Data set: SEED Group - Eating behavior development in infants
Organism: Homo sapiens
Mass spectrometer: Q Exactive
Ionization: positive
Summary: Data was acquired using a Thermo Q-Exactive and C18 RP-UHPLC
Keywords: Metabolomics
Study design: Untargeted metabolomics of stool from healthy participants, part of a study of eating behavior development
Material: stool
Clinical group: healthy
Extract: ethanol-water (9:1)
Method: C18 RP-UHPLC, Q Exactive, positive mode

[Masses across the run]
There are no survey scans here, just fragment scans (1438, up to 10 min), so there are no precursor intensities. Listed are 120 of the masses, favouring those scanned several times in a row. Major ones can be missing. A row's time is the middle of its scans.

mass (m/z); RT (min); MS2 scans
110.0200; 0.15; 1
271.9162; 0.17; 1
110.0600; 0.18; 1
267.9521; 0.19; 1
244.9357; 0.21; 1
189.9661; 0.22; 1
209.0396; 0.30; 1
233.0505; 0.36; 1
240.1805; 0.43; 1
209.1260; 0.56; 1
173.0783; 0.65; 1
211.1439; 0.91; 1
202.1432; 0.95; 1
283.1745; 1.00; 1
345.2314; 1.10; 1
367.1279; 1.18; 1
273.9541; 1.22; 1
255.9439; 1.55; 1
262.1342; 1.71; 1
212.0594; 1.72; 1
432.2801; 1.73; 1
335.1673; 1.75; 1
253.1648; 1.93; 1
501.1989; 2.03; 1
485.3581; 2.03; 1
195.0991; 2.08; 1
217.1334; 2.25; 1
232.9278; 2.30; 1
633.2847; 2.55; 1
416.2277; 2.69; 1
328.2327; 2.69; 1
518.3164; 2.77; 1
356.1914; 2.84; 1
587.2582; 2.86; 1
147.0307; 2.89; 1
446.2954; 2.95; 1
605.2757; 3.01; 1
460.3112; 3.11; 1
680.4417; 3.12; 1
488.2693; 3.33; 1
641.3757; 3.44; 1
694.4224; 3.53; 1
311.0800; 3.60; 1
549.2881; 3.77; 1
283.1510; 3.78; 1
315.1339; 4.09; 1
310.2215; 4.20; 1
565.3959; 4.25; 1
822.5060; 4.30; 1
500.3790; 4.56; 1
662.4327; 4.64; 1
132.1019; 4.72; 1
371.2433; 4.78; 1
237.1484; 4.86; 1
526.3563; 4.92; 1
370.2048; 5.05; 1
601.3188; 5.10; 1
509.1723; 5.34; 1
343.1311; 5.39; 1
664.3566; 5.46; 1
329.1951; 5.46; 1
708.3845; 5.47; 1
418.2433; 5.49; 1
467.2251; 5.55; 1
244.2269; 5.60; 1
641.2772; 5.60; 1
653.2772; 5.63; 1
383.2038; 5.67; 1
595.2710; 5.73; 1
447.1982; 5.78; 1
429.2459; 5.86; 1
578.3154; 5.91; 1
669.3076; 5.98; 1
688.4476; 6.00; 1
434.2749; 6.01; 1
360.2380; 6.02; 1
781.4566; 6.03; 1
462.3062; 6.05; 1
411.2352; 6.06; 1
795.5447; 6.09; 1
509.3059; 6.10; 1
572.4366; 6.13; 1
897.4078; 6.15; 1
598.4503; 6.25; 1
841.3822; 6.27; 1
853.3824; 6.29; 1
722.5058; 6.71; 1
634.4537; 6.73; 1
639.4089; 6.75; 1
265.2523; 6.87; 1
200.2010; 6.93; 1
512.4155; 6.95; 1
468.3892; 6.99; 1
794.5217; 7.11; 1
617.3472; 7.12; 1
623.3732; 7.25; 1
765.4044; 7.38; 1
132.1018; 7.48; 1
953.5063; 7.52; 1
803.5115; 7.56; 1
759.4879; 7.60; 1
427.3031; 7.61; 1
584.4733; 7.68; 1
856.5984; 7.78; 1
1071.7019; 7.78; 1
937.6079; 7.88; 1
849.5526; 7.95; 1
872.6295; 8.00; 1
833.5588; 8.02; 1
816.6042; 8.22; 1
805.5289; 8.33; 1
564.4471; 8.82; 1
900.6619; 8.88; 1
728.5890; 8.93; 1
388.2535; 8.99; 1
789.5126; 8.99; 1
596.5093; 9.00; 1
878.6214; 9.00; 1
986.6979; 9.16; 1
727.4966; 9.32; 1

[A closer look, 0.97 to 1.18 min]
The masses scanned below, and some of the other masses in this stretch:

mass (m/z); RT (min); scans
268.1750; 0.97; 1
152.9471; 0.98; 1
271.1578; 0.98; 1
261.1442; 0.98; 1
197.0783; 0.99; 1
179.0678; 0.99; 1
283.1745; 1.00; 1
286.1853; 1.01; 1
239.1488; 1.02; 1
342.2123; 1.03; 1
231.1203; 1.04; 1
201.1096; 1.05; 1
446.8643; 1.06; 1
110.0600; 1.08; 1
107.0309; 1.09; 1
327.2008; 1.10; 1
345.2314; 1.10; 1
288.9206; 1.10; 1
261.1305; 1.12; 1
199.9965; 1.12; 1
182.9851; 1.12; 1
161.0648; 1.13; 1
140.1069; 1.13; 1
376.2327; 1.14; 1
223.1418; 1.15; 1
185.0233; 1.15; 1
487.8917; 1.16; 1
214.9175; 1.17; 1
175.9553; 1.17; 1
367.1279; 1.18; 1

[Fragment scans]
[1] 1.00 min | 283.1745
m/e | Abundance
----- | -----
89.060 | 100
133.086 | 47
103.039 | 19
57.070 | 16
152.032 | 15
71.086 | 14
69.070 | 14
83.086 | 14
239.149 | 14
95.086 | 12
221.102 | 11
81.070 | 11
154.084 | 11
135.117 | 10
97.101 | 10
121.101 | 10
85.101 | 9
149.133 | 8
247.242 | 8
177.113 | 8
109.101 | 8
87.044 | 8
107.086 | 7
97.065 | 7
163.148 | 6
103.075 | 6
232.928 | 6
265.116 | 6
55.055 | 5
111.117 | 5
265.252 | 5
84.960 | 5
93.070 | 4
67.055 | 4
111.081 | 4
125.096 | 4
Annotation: Likely Hexaethylene glycol, OCCOCCOCCOCCOCCOCCO (C12H26O7, [M+H]+). Estimated probability 0.77.
Candidates for C12H26O7 [M+H]+, with the chance of each: Hexaethylene glycol, OCCOCCOCCOCCOCCOCCO: 77%; not listed: 23%

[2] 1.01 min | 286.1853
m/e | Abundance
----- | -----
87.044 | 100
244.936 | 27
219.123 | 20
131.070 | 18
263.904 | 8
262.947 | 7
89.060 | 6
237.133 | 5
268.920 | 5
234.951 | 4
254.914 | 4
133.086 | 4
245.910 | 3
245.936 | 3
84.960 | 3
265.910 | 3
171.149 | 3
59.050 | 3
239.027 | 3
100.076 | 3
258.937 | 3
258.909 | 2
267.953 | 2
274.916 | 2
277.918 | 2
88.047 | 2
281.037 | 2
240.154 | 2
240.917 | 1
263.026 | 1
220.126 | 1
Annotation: Best ion formula, uncertain: C11H28NO7+. Estimated probability 0.69.
Candidates for C11H24O7 [M+NH4]+, with the chance of each: COC(O)COCCOCCOCCOCCO: 47%; not listed: 53%

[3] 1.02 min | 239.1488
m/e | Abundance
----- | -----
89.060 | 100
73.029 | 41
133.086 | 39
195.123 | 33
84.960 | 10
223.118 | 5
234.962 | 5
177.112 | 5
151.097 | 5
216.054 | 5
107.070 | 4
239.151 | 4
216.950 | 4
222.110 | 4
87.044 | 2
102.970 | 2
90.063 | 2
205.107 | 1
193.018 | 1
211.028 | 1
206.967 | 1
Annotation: Likely pentaethylene glycol, OCCOCCOCCOCCOCCO (C10H22O6, [M+H]+). Estimated probability 0.87. Likely class: Organooxygen compounds.
Candidates for C10H22O6 [M+H]+, with the chance of each: pentaethylene glycol, OCCOCCOCCOCCOCCO: 87%; not listed: 13%

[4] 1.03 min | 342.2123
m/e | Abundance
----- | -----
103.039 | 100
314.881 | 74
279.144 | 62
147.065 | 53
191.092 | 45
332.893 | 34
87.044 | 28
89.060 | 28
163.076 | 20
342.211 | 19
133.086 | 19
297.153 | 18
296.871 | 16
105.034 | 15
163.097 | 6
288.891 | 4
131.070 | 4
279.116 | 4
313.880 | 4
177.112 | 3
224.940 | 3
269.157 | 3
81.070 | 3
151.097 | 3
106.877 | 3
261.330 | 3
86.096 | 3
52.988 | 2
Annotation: Ion C14H32NO8+, likely [M+NH4]+ of C14H28O8; structure open. Estimated probability 0.89.
Candidates for C14H28O8 [M+NH4]+, with the chance of each: CCOC(=O)COCCOCCOCCOCCOCCO: 7%; CCOC(COCCOCCOCCOCC(=O)O)OCC (in silico): 5%; not listed: 88%

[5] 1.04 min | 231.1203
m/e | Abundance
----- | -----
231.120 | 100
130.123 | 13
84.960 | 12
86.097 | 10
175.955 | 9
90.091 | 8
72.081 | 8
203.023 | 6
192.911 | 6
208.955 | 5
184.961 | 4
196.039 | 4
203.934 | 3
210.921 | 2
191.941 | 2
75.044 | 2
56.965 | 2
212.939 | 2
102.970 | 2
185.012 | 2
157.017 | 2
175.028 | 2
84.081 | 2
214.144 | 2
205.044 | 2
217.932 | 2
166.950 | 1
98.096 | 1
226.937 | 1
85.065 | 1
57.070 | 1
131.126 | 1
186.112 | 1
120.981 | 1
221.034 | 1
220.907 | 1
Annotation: By mass alone: 90.091 C4H12NO+, 86.097 C5H12N+, 84.081 C5H10N+, 75.044 C3H7O2+, 72.081 C4H10N+. Possible markers: 86.097 (leucine or isoleucine immonium).

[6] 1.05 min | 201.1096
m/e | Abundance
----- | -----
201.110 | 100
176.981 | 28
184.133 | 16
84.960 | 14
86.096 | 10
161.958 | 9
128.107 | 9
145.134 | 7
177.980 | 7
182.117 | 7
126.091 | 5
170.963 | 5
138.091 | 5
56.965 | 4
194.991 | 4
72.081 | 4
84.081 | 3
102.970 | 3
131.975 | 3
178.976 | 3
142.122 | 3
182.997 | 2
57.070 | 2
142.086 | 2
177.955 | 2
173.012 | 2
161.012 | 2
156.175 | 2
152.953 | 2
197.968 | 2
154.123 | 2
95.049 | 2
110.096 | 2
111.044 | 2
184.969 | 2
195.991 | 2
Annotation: By mass alone: 128.107 C7H14NO+, 126.091 C7H12NO+, 84.081 C5H10N+, 72.081 C4H10N+, 57.070 C4H9+.

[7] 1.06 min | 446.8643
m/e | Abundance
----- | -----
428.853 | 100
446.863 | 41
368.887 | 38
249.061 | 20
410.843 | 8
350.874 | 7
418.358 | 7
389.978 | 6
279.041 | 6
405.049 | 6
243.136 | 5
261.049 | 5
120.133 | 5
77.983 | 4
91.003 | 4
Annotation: Reads as inorganic or metal-containing ion. Estimated probability 0.80.

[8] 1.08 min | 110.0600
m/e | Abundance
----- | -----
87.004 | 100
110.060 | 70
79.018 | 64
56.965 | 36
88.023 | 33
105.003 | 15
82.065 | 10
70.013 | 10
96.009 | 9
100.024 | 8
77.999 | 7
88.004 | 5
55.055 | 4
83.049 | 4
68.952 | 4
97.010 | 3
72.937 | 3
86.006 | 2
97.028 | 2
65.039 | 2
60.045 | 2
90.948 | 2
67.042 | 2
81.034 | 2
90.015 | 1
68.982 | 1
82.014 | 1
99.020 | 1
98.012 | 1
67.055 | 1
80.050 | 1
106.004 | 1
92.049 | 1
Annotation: Best ion formula, uncertain: C6H8NO+. A better scan would help confirm this. Much of the strong signal is not assigned to this ion.

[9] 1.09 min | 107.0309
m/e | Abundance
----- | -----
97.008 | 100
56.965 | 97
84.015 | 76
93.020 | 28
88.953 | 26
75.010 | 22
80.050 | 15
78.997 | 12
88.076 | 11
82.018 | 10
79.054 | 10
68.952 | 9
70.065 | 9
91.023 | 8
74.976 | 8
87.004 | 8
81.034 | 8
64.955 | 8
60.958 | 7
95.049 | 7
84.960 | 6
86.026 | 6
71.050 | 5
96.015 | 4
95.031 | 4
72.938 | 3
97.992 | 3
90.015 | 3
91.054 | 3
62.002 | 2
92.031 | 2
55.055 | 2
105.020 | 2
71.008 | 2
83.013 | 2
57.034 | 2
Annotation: No confident match or formula.

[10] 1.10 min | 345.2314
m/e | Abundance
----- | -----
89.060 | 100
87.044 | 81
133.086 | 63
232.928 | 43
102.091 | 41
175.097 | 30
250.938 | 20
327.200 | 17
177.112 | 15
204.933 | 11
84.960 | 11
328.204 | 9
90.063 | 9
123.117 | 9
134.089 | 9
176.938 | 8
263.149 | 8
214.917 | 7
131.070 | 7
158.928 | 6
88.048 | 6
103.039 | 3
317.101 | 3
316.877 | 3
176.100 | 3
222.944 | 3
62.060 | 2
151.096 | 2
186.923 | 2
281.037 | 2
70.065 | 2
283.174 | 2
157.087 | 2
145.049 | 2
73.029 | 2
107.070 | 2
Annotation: The ion is C14H34NO8+. Estimated probability 0.98. Likely class: Organooxygen compounds. The selected precursor is its M+1 isotope peak.

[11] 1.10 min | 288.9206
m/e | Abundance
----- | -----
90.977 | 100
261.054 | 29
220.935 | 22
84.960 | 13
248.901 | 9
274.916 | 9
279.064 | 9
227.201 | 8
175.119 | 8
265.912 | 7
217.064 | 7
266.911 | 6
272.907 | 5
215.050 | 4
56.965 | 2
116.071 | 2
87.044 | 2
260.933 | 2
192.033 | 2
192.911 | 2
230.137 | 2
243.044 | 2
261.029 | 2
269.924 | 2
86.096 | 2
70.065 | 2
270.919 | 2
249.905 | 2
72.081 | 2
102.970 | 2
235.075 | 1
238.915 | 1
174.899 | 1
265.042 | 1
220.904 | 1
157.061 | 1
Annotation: Reads as inorganic or metal-containing ion. Estimated probability 0.80.

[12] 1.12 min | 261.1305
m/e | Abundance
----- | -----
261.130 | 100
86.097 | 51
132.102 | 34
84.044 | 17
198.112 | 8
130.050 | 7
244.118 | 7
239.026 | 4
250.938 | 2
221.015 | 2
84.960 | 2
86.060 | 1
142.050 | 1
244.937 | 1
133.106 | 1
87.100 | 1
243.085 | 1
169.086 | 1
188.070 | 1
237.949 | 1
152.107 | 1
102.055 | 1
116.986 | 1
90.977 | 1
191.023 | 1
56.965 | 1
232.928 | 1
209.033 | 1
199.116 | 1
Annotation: By mass alone: 132.102 C6H14NO2+, 86.097 C5H12N+, 84.044 C4H6NO+. Possible markers: 86.097 (leucine or isoleucine immonium), 84.044 (glutamate or glutamine fragment).

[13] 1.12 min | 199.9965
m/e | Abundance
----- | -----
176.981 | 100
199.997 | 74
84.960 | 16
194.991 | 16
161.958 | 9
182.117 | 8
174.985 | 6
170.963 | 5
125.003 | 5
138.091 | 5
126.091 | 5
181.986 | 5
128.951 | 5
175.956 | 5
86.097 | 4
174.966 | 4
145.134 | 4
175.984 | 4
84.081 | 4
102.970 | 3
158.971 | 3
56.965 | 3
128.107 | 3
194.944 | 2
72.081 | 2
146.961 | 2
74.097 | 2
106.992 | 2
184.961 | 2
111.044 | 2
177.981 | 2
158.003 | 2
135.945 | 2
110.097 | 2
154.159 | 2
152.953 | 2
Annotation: Reads as inorganic or metal-containing ion. Estimated probability 0.80.

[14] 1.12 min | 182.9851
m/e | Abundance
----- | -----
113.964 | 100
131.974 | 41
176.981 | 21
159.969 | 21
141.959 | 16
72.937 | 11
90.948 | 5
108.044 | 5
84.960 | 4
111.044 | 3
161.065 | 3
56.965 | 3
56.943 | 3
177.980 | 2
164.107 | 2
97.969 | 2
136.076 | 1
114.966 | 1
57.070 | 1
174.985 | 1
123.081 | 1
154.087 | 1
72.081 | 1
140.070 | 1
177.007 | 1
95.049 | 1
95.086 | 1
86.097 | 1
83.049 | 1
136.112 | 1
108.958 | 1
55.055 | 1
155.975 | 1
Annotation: Reads as inorganic or metal-containing ion. Estimated probability 0.80.

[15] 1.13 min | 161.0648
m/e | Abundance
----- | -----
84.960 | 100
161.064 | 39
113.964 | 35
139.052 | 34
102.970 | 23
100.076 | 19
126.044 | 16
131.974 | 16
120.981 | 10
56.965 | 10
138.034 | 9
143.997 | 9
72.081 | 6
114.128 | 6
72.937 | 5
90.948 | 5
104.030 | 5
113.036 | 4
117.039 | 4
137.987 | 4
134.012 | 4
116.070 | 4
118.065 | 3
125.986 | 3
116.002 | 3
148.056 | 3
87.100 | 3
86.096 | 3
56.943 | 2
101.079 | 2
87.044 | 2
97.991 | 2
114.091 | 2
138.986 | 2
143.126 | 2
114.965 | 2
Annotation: No annotation.

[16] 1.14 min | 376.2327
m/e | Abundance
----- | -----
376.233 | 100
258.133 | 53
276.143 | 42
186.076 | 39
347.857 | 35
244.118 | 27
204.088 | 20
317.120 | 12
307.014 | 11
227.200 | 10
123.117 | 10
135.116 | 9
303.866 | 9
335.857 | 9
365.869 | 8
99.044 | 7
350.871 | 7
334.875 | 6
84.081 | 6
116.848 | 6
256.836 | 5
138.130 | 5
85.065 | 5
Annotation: By mass alone: 135.116 C10H15+, 123.117 C9H15+, 99.044 C5H7O2+, 85.065 C5H9O+, 84.081 C5H10N+.

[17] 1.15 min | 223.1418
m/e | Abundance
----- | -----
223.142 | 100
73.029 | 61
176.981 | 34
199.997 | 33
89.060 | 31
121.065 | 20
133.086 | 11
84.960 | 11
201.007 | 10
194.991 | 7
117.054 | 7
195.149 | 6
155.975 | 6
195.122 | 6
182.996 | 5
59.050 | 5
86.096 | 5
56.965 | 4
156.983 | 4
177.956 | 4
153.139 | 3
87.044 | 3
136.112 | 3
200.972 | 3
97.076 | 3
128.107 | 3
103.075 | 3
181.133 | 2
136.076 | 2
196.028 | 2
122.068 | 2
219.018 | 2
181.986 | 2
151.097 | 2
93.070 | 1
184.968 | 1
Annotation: Ion C10H20N2NaO2+, likely [M+Na]+ of C10H20N2O2; structure open. Estimated probability 0.84. Likely class: Carboxylic acids and derivatives. Another ion of the same compound would help confirm this.

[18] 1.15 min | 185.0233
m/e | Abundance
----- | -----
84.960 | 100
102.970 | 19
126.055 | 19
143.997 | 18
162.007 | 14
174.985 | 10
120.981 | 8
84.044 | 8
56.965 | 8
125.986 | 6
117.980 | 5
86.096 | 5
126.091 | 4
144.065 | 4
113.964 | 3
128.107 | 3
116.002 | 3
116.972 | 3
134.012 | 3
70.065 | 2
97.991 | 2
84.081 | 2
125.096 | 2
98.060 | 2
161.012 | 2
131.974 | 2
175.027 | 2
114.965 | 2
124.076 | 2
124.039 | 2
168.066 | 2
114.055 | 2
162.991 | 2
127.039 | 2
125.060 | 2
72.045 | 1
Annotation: Probably not a sample metabolite as such: calcium adduct ion, CaC5H9N2O3+. Estimated probability 0.68.

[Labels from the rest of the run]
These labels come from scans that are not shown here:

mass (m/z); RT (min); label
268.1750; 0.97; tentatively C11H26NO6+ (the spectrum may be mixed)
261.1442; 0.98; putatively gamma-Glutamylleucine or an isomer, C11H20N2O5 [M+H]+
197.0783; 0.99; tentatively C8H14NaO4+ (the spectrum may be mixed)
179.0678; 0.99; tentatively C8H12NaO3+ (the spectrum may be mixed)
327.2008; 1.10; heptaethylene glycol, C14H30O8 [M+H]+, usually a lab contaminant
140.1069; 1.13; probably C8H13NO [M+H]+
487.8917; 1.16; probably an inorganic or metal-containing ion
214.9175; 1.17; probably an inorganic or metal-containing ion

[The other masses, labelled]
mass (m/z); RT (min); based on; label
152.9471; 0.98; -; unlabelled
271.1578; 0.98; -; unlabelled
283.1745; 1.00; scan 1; likely Hexaethylene glycol, C12H26O7 [M+H]+, usually a lab contaminant
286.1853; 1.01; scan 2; tentatively C11H28NO7+
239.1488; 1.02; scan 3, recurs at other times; likely pentaethylene glycol, C10H22O6 [M+H]+, usually a lab contaminant (perhaps background, or a peak's tail)
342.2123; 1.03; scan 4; probably C14H28O8 [M+NH4]+
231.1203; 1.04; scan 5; unlabelled
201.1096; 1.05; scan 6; unlabelled
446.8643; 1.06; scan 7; probably an inorganic or metal-containing ion
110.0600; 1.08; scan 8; tentatively C6H8NO+ (the spectrum may be mixed)
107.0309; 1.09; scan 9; unlabelled
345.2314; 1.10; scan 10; perhaps an isotope peak of C14H34NO8+
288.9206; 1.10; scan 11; probably an inorganic or metal-containing ion
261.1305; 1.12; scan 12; unlabelled
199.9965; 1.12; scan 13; probably an inorganic or metal-containing ion
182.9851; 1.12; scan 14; probably an inorganic or metal-containing ion
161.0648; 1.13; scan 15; unlabelled
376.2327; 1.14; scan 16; unlabelled
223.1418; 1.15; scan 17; probably C10H20N2O2 [M+Na]+
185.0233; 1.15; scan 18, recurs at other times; probably a calcium adduct ion (perhaps background, or a peak's tail)
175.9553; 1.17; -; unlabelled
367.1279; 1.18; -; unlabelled